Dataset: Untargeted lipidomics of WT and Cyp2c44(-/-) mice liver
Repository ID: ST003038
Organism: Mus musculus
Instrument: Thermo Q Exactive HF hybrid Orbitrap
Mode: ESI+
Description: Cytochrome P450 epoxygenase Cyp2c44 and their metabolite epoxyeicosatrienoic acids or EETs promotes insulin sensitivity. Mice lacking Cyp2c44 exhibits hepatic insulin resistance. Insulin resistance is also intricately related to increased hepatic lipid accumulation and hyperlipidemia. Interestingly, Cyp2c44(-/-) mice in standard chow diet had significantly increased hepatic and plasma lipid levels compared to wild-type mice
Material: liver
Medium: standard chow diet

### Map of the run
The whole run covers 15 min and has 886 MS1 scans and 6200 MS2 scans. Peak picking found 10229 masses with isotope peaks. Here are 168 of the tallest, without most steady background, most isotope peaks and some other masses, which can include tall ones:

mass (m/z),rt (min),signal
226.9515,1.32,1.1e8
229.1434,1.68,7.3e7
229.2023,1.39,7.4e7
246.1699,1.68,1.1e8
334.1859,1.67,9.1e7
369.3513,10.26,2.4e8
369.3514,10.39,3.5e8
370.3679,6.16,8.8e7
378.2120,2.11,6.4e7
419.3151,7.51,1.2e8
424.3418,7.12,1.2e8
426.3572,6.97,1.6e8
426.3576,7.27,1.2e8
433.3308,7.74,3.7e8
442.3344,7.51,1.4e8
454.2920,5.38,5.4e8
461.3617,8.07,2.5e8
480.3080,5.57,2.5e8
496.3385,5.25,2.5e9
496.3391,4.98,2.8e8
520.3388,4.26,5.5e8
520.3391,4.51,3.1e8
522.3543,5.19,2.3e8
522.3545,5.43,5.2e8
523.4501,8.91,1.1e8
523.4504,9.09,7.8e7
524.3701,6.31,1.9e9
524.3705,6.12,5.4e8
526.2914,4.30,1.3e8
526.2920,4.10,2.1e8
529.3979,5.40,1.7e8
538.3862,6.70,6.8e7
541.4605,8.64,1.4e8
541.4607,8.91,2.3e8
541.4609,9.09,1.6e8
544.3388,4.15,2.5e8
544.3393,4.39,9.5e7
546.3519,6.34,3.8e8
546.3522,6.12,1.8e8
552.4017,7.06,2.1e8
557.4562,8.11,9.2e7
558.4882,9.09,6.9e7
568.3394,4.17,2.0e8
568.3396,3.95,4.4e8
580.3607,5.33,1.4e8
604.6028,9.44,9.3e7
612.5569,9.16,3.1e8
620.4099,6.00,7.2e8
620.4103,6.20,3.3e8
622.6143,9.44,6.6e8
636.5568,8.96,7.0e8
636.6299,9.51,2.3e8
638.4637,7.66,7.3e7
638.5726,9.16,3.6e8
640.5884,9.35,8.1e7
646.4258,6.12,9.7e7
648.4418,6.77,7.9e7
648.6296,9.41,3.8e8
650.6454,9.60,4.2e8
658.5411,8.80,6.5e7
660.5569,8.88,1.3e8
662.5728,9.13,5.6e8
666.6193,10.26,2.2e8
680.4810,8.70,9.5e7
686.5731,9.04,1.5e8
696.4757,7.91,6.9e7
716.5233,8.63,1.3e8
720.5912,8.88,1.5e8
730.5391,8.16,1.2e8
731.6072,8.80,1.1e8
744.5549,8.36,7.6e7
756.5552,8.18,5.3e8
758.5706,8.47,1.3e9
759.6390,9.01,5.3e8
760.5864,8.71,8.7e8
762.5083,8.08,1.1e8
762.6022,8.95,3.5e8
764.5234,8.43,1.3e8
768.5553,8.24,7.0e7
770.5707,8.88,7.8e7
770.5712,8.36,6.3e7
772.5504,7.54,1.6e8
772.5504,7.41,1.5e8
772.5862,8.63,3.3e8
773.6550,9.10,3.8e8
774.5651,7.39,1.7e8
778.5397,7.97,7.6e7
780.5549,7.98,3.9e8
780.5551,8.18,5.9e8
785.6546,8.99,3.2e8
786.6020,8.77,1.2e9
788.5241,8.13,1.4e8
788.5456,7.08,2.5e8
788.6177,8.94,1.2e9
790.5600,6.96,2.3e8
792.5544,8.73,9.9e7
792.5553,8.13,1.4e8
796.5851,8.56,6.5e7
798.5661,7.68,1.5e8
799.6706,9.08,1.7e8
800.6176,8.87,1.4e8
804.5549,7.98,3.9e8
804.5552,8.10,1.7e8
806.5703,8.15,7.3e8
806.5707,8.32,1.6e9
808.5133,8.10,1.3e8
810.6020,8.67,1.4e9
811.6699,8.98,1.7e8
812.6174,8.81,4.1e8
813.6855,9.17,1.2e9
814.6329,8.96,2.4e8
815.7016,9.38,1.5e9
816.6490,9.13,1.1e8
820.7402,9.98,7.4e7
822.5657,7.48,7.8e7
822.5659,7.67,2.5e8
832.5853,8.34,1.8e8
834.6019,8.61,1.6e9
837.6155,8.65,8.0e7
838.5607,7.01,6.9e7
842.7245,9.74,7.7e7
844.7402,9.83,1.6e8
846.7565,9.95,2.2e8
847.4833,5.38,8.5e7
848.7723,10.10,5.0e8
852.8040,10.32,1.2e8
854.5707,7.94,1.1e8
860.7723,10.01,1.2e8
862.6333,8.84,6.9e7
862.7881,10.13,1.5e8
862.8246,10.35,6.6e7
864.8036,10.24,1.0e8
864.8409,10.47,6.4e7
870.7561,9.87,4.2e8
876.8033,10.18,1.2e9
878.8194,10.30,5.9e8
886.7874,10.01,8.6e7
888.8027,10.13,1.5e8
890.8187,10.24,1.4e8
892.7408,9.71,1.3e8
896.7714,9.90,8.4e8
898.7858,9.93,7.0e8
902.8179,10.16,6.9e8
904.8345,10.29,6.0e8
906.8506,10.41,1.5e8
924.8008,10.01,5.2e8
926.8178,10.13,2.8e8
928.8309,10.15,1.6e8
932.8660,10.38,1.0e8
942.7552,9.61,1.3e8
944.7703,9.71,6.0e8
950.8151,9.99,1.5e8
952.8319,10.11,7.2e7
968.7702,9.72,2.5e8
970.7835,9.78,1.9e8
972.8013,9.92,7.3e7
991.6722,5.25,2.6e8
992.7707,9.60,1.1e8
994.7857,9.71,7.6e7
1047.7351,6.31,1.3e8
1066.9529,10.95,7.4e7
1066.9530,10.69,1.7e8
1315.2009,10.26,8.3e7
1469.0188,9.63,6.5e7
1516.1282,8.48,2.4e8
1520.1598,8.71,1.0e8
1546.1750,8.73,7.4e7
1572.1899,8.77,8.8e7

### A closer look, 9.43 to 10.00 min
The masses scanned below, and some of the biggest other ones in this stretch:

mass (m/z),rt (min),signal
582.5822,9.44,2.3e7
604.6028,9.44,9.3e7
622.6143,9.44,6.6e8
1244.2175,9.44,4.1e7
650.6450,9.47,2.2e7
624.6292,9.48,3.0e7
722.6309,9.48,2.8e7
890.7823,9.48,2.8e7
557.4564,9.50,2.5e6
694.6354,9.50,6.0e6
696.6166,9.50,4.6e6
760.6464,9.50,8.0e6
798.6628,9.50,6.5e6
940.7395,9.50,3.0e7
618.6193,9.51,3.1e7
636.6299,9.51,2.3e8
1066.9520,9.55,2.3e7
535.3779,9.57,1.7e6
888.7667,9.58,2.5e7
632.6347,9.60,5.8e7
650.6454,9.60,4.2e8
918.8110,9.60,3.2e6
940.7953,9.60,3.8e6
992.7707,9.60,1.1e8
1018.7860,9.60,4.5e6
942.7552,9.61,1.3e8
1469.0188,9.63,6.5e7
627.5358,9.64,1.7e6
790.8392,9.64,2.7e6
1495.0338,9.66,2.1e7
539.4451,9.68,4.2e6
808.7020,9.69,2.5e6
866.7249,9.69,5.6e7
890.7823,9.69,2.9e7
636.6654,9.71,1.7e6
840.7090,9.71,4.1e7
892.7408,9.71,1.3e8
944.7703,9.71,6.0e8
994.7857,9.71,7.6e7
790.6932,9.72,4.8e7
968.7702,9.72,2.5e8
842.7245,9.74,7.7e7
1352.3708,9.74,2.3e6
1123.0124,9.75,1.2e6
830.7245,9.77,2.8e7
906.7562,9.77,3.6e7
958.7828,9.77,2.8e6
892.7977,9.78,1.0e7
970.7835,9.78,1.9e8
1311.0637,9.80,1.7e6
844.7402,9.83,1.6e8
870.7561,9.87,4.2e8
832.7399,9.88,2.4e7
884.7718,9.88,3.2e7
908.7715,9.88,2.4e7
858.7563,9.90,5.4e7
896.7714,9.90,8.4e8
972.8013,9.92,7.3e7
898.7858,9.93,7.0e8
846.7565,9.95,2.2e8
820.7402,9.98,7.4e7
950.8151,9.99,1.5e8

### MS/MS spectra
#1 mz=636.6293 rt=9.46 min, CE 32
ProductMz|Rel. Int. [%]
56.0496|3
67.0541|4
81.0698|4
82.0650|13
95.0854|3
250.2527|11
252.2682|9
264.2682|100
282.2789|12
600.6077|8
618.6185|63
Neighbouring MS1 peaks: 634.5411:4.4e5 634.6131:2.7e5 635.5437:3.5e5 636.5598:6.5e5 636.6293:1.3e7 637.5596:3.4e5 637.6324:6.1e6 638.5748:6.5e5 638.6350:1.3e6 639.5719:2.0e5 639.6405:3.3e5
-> Cer 18:1;O2/23:0, C41H81NO3, [M+H]+; ceramide by its class-specific fragments.
Assigned peaks: 82.0650: C5H8N+ | 250.2527: C17H32N+ | 252.2682: C17H34N+ | 264.2682: C18H34N+ | 282.2789: C18H36NO+ | 600.6077: C41H78NO+ (loss of 2 H2O) | 618.6185: C41H80NO2+ (loss of H2O)

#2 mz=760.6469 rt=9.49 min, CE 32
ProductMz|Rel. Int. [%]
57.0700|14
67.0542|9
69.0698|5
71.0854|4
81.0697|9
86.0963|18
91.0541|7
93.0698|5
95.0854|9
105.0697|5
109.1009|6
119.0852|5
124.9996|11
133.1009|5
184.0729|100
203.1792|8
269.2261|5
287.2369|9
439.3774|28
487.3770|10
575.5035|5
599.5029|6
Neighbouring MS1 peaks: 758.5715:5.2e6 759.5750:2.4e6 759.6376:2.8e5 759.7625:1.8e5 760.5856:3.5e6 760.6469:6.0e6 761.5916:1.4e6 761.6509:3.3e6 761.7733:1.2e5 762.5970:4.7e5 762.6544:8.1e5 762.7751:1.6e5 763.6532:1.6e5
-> Precursor ion composition C47H86NO6+; no structure assigned.
Assigned peaks: 57.0700: C4H9+ | 67.0542: C5H7+ | 69.0698: C5H9+ | 71.0854: C5H11+ | 81.0697: C6H9+ | 86.0963: C5H12N+ | 91.0541: C7H7+ | 93.0698: C7H9+ | 95.0854: C7H11+ | 105.0697: C8H9+ | 109.1009: C8H13+ | 119.0852: C9H11+ | 133.1009: C10H13+ | 203.1792: C15H23+ | 269.2261: C20H29+ | 287.2369: C20H31O+ | 439.3774: C27H51O4+ | 487.3770: C31H51O4+ | 575.5035: C37H67O4+ | 599.5029: C39H67O4+

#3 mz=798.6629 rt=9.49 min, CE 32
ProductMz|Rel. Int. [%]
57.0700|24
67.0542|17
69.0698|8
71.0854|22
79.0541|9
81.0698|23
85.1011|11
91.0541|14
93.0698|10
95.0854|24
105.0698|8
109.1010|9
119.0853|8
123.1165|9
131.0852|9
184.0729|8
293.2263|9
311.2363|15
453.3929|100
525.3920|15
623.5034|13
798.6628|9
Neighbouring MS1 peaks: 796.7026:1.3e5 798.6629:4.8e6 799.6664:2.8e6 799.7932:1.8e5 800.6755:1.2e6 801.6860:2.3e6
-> Lipid: TG 47:6 (C50H84O6, [M+NH4]+).
Assigned peaks: 57.0700: C4H9+ | 67.0542: C5H7+ | 69.0698: C5H9+ | 71.0854: C5H11+ | 79.0541: C6H7+ | 81.0698: C6H9+ | 85.1011: C6H13+ | 91.0541: C7H7+ | 93.0698: C7H9+ | 95.0854: C7H11+ | 105.0698: C8H9+ | 109.1010: C8H13+ | 119.0853: C9H11+ | 131.0852: C10H11+ | 293.2263: C22H29+ | 311.2363: C22H31O+ | 453.3929: C28H53O4+ | 525.3920: C34H53O4+ | 623.5034: C41H67O4+ | 798.6628: precursor

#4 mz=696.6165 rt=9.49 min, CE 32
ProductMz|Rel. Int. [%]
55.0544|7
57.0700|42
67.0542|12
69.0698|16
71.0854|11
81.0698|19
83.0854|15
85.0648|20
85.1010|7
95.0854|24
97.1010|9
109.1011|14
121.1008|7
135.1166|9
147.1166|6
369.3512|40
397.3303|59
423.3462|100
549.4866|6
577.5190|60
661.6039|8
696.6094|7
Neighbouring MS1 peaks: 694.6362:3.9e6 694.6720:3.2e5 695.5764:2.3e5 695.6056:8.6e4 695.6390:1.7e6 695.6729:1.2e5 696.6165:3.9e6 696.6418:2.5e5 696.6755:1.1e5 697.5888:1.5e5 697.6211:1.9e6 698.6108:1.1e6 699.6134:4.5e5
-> Level 3: TG 39:1 | C42H78O6 | [M+NH4]+.
Assigned peaks: 55.0544: C4H7+ | 57.0700: C4H9+ | 67.0542: C5H7+ | 69.0698: C5H9+ | 71.0854: C5H11+ | 81.0698: C6H9+ | 83.0854: C6H11+ | 85.0648: C5H9O+ | 85.1010: C6H13+ | 95.0854: C7H11+ | 97.1010: C7H13+ | 109.1011: C8H13+ | 135.1166: C10H15+ | 147.1166: C11H15+ | 369.3512: C27H45+ | 397.3303: C24H45O4+ | 423.3462: C26H47O4+ | 549.4866: C35H65O4+ | 577.5190: C37H69O4+ | 696.6094: precursor

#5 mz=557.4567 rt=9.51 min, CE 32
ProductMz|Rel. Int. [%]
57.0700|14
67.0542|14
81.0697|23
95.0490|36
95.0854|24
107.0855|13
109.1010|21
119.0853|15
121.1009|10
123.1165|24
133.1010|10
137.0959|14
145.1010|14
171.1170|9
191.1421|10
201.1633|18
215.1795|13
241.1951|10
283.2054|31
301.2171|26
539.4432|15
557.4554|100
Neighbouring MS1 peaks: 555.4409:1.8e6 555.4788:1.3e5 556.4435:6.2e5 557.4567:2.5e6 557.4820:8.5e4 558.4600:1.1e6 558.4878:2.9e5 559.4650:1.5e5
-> Tentative composition C36H61O4+.
Assigned peaks: 57.0700: C4H9+ | 67.0542: C5H7+ | 81.0697: C6H9+ | 95.0490: C6H7O+ | 95.0854: C7H11+ | 107.0855: C8H11+ | 109.1010: C8H13+ | 119.0853: C9H11+ | 133.1010: C10H13+ | 137.0959: C9H13O+ | 145.1010: C11H13+ | 171.1170: C13H15+ | 191.1421: C13H19O+ | 201.1633: C15H21+ | 215.1795: C16H23+ | 241.1951: C18H25+ | 283.2054: C20H27O+ | 301.2171: C20H29O2+ | 539.4432: C36H59O3+ (loss of H2O) | 557.4554: precursor

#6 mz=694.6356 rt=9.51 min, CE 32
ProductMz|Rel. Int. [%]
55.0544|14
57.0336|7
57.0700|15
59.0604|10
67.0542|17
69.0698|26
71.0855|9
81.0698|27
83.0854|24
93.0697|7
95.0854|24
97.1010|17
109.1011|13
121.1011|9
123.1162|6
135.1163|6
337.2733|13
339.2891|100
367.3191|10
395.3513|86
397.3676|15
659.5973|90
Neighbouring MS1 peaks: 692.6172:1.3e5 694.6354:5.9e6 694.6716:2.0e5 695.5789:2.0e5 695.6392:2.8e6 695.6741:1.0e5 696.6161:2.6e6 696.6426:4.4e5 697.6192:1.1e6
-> [M+NH4]+ of DG 18:1_22:1, C43H80O5 (rule-based lipid annotation).
Assigned peaks: 55.0544: C4H7+ | 57.0336: C3H5O+ | 57.0700: C4H9+ | 67.0542: C5H7+ | 69.0698: C5H9+ | 71.0855: C5H11+ | 81.0698: C6H9+ | 83.0854: C6H11+ | 93.0697: C7H9+ | 95.0854: C7H11+ | 97.1010: C7H13+ | 109.1011: C8H13+ | 135.1163: C10H15+ | 337.2733: C21H37O3+ | 339.2891: C21H39O3+ | 367.3191: C23H43O3+ | 395.3513: C25H47O3+ | 397.3676: C25H49O3+ | 659.5973: C43H79O4+ (loss of H2O + NH3)

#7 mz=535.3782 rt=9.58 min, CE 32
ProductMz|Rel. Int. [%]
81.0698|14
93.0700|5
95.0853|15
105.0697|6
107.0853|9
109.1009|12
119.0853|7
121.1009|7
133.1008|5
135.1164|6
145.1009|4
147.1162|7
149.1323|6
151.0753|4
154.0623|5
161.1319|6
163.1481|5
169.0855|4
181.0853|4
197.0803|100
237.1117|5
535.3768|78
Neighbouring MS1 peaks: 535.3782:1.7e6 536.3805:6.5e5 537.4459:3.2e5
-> Tentative composition C35H51O4+.
Assigned peaks: 81.0698: C6H9+ | 93.0700: C7H9+ | 95.0853: C7H11+ | 105.0697: C8H9+ | 107.0853: C8H11+ | 109.1009: C8H13+ | 119.0853: C9H11+ | 133.1008: C10H13+ | 135.1164: C10H15+ | 145.1009: C11H13+ | 147.1162: C11H15+ | 149.1323: C11H17+ | 151.0753: C9H11O2+ | 161.1319: C12H17+ | 163.1481: C12H19+ | 169.0855: C9H13O3+ | 181.0853: C10H13O3+ | 197.0803: C10H13O4+ | 237.1117: C13H17O4+ | 535.3768: precursor

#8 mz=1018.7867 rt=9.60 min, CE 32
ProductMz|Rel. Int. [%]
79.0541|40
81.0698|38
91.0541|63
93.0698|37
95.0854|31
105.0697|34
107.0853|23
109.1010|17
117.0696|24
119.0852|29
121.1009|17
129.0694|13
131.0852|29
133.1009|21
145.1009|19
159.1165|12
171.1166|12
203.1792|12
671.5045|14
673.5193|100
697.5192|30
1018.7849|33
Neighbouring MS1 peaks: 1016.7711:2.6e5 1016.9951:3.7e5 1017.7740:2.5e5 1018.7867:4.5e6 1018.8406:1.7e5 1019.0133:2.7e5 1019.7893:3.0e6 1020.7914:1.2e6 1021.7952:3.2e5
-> C67H104NO6+; most likely C67H100O6 as [M+NH4]+. No structure assigned. Likely class: Glycerolipids.
Assigned peaks: 79.0541: C6H7+ | 81.0698: C6H9+ | 91.0541: C7H7+ | 93.0698: C7H9+ | 95.0854: C7H11+ | 105.0697: C8H9+ | 107.0853: C8H11+ | 109.1010: C8H13+ | 117.0696: C9H9+ | 119.0852: C9H11+ | 129.0694: C10H9+ | 131.0852: C10H11+ | 133.1009: C10H13+ | 145.1009: C11H13+ | 159.1165: C12H15+ | 171.1166: C13H15+ | 203.1792: C15H23+ | 671.5045: C45H67O4+ | 673.5193: C45H69O4+ | 697.5192: C47H69O4+ | 1018.7849: precursor

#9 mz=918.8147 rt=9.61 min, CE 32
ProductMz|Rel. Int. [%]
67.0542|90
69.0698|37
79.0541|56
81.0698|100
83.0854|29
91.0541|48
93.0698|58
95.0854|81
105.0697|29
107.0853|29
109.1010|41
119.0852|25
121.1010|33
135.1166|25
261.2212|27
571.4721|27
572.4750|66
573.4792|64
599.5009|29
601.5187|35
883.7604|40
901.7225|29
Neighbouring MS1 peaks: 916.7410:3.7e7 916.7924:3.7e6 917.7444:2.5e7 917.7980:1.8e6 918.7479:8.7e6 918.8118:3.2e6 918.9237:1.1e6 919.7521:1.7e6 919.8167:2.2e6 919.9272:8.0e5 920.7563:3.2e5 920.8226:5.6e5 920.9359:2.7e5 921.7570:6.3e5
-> C57H108NO7+; most likely C57H104O7 as [M+NH4]+. No structure assigned. The spectrum may be mixed.
Assigned peaks: 67.0542: C5H7+ | 69.0698: C5H9+ | 79.0541: C6H7+ | 81.0698: C6H9+ | 83.0854: C6H11+ | 91.0541: C7H7+ | 93.0698: C7H9+ | 95.0854: C7H11+ | 105.0697: C8H9+ | 107.0853: C8H11+ | 109.1010: C8H13+ | 119.0852: C9H11+ | 135.1166: C10H15+ | 261.2212: C18H29O+ | 601.5187: C39H69O4+

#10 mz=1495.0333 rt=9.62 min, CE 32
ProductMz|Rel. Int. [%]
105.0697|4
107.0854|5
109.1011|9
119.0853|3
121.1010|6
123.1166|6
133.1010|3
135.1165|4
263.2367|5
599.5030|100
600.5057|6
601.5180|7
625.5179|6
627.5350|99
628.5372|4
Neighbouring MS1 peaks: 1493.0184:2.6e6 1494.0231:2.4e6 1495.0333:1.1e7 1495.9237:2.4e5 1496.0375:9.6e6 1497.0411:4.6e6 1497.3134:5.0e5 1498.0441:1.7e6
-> Tentative composition C83H150NO17P2+. Much of the strong signal is not assigned to this ion.

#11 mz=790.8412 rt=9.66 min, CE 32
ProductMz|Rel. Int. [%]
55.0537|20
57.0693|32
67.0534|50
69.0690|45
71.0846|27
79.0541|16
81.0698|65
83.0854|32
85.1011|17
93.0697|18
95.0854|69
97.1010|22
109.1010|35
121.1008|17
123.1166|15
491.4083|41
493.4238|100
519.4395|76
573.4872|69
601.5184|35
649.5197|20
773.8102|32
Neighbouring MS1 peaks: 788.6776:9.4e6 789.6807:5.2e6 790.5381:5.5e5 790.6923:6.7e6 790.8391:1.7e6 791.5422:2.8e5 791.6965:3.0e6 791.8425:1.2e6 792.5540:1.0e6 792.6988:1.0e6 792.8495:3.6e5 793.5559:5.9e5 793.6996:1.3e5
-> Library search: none. No confident formula. Precursor loses NH3 to 773.8102. Fragments with one fitting formula: 109.1010 C8H13+, 97.1010 C7H13+, 95.0854 C7H11+, 93.0697 C7H9+, 85.1011 C6H13+, 83.0854 C6H11+, 81.0698 C6H9+, 79.0541 C6H7+, 71.0846 C5H11+, 69.0690 C5H9+, 67.0534 C5H7+, 57.0693 C4H9+, 55.0537 C4H7+. The spectrum may be mixed.

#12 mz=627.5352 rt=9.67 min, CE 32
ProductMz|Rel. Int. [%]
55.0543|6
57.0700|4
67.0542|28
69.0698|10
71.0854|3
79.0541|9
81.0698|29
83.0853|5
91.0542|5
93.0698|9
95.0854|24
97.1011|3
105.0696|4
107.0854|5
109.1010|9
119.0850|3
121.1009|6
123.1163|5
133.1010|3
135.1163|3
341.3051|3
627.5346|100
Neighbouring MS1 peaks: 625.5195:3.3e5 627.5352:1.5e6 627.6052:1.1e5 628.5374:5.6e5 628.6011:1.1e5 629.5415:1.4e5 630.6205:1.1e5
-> C41H71O4+; most likely C41H72O5 as [M+H-H2O]+. No structure assigned. Likely class: Glycerolipids.
Assigned peaks: 55.0543: C4H7+ | 57.0700: C4H9+ | 67.0542: C5H7+ | 69.0698: C5H9+ | 71.0854: C5H11+ | 79.0541: C6H7+ | 81.0698: C6H9+ | 83.0853: C6H11+ | 91.0542: C7H7+ | 93.0698: C7H9+ | 95.0854: C7H11+ | 97.1011: C7H13+ | 105.0696: C8H9+ | 107.0854: C8H11+ | 109.1010: C8H13+ | 119.0850: C9H11+ | 133.1010: C10H13+ | 135.1163: C10H15+ | 341.3051: C21H41O3+ | 627.5346: precursor

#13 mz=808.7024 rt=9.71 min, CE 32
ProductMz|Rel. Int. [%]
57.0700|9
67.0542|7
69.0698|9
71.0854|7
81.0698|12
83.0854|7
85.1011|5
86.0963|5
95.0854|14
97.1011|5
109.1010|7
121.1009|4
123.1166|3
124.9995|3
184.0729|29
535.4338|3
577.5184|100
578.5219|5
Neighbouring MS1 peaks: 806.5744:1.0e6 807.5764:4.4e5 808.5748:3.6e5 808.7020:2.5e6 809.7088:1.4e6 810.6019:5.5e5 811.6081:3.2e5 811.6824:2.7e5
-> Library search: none. No confident formula. Fragments with one fitting formula: 109.1010 C8H13+, 95.0854 C7H11+, 83.0854 C6H11+, 81.0698 C6H9+, 71.0854 C5H11+, 69.0698 C5H9+, 67.0542 C5H7+, 57.0700 C4H9+.

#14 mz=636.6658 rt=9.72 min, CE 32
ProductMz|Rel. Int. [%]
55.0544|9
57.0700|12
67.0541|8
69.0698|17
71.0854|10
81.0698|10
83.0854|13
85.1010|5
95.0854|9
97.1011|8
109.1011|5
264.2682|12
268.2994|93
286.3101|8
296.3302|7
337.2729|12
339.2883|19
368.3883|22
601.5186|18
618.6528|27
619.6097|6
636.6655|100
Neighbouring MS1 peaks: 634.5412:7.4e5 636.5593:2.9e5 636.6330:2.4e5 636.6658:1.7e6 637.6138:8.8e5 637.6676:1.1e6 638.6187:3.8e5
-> Tentative composition C42H86NO2+. The call may need more than this one scan.
Assigned peaks: 55.0544: C4H7+ | 57.0700: C4H9+ | 67.0541: C5H7+ | 69.0698: C5H9+ | 71.0854: C5H11+ | 81.0698: C6H9+ | 83.0854: C6H11+ | 85.1010: C6H13+ | 95.0854: C7H11+ | 97.1011: C7H13+ | 109.1011: C8H13+ | 264.2682: C18H34N+ | 268.2994: C18H38N+ | 286.3101: C18H40NO+ | 296.3302: C20H42N+ | 368.3883: C24H50NO+ | 618.6528: C42H84NO+ (loss of H2O) | 636.6655: precursor

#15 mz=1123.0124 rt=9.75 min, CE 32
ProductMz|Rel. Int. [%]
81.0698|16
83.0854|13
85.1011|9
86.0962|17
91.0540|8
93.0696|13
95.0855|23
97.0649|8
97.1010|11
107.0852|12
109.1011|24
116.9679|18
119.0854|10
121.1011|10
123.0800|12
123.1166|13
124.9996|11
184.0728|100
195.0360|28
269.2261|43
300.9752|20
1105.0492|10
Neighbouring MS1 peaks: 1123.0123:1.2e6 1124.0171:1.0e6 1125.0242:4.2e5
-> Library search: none. No confident formula. Fragments with one fitting formula: 119.0854 C9H11+, 109.1011 C8H13+, 107.0852 C8H11+, 97.1010 C7H13+, 95.0855 C7H11+, 93.0696 C7H9+, 91.0540 C7H7+, 86.0962 C5H12N+, 85.1011 C6H13+, 83.0854 C6H11+, 81.0698 C6H9+.

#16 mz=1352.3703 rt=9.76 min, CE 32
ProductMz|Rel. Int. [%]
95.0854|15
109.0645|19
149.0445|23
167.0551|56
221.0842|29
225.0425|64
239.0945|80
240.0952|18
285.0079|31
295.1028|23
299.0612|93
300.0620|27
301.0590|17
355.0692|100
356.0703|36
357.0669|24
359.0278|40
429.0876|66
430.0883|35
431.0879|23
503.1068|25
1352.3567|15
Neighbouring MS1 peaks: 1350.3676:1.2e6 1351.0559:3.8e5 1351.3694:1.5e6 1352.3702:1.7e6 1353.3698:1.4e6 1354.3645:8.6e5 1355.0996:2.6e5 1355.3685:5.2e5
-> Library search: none. No confident formula. Fragments with one fitting formula: 95.0854 C7H11+.

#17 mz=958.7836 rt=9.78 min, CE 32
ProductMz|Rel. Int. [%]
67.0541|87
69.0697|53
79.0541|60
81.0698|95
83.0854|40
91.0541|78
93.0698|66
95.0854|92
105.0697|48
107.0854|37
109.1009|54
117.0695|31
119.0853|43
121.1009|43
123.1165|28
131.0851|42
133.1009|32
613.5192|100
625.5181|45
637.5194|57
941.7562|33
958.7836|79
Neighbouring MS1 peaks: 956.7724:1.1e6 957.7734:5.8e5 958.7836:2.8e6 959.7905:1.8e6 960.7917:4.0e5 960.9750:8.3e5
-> triacylglycerol; TG 59:10; C62H100O6; [M+NH4]+.
Assigned peaks: 67.0541: C5H7+ | 69.0697: C5H9+ | 79.0541: C6H7+ | 81.0698: C6H9+ | 83.0854: C6H11+ | 91.0541: C7H7+ | 93.0698: C7H9+ | 95.0854: C7H11+ | 105.0697: C8H9+ | 107.0854: C8H11+ | 109.1009: C8H13+ | 117.0695: C9H9+ | 119.0853: C9H11+ | 131.0851: C10H11+ | 133.1009: C10H13+ | 613.5192: C40H69O4+ | 625.5181: C41H69O4+ | 637.5194: C42H69O4+ | 941.7562: C62H101O6+ (loss of NH3) | 958.7836: precursor

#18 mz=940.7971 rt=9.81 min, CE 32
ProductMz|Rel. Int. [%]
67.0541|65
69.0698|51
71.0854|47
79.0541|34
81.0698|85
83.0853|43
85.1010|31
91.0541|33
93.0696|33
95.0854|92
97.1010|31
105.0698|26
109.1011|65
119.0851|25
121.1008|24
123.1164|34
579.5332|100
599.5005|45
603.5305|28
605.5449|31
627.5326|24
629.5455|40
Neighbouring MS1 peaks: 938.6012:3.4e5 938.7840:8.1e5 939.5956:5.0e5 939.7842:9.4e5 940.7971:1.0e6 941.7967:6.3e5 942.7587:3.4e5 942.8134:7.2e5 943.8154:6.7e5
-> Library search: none. No confident formula. Fragments with one fitting formula: 119.0851 C9H11+, 109.1011 C8H13+, 105.0698 C8H9+, 97.1010 C7H13+, 95.0854 C7H11+, 93.0696 C7H9+, 91.0541 C7H7+, 85.1010 C6H13+, 83.0853 C6H11+, 81.0698 C6H9+, 79.0541 C6H7+, 71.0854 C5H11+, 69.0698 C5H9+, 67.0541 C5H7+.

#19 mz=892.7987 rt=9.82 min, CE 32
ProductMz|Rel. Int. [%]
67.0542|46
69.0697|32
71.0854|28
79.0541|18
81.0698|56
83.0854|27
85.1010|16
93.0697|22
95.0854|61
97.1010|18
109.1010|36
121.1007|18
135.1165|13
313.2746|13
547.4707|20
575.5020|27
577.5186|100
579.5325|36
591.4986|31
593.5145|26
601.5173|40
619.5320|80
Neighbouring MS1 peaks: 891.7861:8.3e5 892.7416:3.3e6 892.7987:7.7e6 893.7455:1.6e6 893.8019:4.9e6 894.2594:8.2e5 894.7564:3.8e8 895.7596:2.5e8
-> C55H106NO7+; most likely C55H102O7 as [M+NH4]+. No structure assigned.
Assigned peaks: 67.0542: C5H7+ | 69.0697: C5H9+ | 71.0854: C5H11+ | 79.0541: C6H7+ | 81.0698: C6H9+ | 83.0854: C6H11+ | 85.1010: C6H13+ | 93.0697: C7H9+ | 95.0854: C7H11+ | 97.1010: C7H13+ | 109.1010: C8H13+ | 135.1165: C10H15+ | 313.2746: C19H37O3+ | 547.4707: C35H63O4+ | 575.5020: C37H67O4+ | 577.5186: C37H69O4+ | 579.5325: C37H71O4+ | 591.4986: C37H67O5+ | 593.5145: C37H69O5+ | 619.5320: C39H71O5+

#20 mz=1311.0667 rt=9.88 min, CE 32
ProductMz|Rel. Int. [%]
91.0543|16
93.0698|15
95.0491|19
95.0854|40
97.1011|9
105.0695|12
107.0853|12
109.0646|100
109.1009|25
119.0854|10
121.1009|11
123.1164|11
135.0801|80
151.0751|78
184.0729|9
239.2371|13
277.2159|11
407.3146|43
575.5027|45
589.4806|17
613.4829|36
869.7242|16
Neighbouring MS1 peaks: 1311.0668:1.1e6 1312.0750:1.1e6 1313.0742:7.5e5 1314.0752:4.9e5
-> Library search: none. No confident formula. Fragments with one fitting formula: 119.0854 C9H11+, 109.1009 C8H13+, 107.0853 C8H11+, 105.0695 C8H9+, 97.1011 C7H13+, 95.0854 C7H11+, 93.0698 C7H9+, 91.0543 C7H7+.

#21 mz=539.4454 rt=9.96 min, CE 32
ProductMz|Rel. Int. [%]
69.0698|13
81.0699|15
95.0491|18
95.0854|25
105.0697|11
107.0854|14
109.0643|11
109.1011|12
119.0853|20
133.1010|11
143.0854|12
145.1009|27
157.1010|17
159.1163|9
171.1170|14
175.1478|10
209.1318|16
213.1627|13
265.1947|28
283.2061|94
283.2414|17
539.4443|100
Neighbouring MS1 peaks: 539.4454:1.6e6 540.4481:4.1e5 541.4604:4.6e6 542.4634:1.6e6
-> Tentative composition C36H59O3+.
Assigned peaks: 69.0698: C5H9+ | 81.0699: C6H9+ | 95.0491: C6H7O+ | 95.0854: C7H11+ | 105.0697: C8H9+ | 107.0854: C8H11+ | 109.0643: C7H9O+ | 109.1011: C8H13+ | 119.0853: C9H11+ | 133.1010: C10H13+ | 143.0854: C11H11+ | 145.1009: C11H13+ | 157.1010: C12H13+ | 159.1163: C12H15+ | 171.1170: C13H15+ | 175.1478: C13H19+ | 209.1318: C16H17+ | 213.1627: C16H21+ | 265.1947: C20H25+ | 283.2061: C20H27O+ | 283.2414: C21H31+ | 539.4443: precursor

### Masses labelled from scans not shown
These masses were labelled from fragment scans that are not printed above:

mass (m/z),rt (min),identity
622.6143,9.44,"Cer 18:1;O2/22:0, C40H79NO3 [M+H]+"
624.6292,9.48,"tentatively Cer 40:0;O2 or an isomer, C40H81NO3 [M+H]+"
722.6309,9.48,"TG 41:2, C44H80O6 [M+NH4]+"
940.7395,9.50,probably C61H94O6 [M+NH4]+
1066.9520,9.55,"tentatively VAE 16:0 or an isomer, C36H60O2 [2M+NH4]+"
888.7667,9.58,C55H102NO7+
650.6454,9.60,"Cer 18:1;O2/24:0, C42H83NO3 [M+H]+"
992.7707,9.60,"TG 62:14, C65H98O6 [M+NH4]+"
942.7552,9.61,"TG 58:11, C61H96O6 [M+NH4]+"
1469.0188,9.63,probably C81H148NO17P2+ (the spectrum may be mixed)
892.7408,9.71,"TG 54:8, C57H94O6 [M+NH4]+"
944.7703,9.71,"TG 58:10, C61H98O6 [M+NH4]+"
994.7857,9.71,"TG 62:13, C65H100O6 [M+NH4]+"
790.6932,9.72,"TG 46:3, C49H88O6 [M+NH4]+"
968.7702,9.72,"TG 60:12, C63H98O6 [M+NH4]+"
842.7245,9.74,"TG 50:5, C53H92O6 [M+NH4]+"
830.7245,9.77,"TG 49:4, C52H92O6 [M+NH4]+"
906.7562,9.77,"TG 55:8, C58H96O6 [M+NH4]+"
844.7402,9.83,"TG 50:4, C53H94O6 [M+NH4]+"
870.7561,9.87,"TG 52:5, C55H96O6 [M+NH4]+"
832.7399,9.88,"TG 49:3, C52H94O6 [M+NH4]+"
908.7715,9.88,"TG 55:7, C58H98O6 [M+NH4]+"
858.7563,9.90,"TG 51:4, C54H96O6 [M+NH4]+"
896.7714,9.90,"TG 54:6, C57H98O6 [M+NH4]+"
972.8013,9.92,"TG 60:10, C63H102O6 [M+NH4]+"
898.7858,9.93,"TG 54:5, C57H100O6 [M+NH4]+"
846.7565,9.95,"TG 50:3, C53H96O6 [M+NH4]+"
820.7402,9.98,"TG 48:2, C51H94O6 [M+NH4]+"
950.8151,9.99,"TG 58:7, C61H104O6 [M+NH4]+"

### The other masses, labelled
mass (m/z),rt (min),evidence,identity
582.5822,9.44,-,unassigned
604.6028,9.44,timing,probably [M+H-H2O]+ of the molecule that gives 622.6143 (Cer 18:1;O2/22:0)
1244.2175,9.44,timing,probably [2M+H]+ of the molecule that gives 622.6143 (Cer 18:1;O2/22:0)
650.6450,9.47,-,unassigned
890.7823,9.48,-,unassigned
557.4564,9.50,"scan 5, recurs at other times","tentatively C36H61O4+ (perhaps background, or a peak's tail)"
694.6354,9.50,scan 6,"DG 18:1_22:1, C43H80O5 [M+NH4]+"
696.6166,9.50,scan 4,"TG 39:1, C42H78O6 [M+NH4]+"
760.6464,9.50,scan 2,C47H86NO6+
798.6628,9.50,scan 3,"TG 47:6, C50H84O6 [M+NH4]+"
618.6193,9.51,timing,probably [M+H-H2O]+ of the molecule that gives 636.6299 (Cer 18:1;O2/23:0)
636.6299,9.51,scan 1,"Cer 18:1;O2/23:0, C41H81NO3 [M+H]+"
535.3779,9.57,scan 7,tentatively C35H51O4+
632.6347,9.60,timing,probably [M+H-H2O]+ of the molecule that gives 650.6454 (Cer 18:1;O2/24:0)
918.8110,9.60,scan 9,probably C57H104O7 [M+NH4]+ (the spectrum may be mixed)
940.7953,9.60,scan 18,unassigned
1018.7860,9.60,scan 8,probably C67H100O6 [M+NH4]+
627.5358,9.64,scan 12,probably C41H72O5 [M+H-H2O]+
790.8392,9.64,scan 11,unassigned
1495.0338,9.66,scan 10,tentatively C83H150NO17P2+ (the spectrum may be mixed)
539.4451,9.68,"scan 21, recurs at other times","tentatively C36H59O3+ (perhaps background, or a peak's tail)"
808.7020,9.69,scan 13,unassigned
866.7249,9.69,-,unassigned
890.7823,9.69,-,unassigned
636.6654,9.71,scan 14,tentatively C42H86NO2+
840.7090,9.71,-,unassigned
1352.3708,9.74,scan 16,unassigned
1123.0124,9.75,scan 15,unassigned
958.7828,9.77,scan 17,"TG 59:10, C62H100O6 [M+NH4]+"
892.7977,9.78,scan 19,probably C55H102O7 [M+NH4]+
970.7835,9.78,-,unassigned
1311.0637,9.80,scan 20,unassigned
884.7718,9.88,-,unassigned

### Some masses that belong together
- At 9.44 min, 3 masses probably come from one molecule, Cer 18:1;O2/22:0 (C40H79NO3): 622.6143 [M+H]+, 604.6028 [M+H-H2O]+ and 1244.2175 [2M+H]+.
- At 9.51 min, 2 masses probably come from one molecule, Cer 18:1;O2/23:0 (C41H81NO3): 636.6299 [M+H]+ and 618.6193 [M+H-H2O]+.
- At 9.60 min, 2 masses probably come from one molecule, Cer 18:1;O2/24:0 (C42H83NO3): 650.6454 [M+H]+ and 632.6347 [M+H-H2O]+.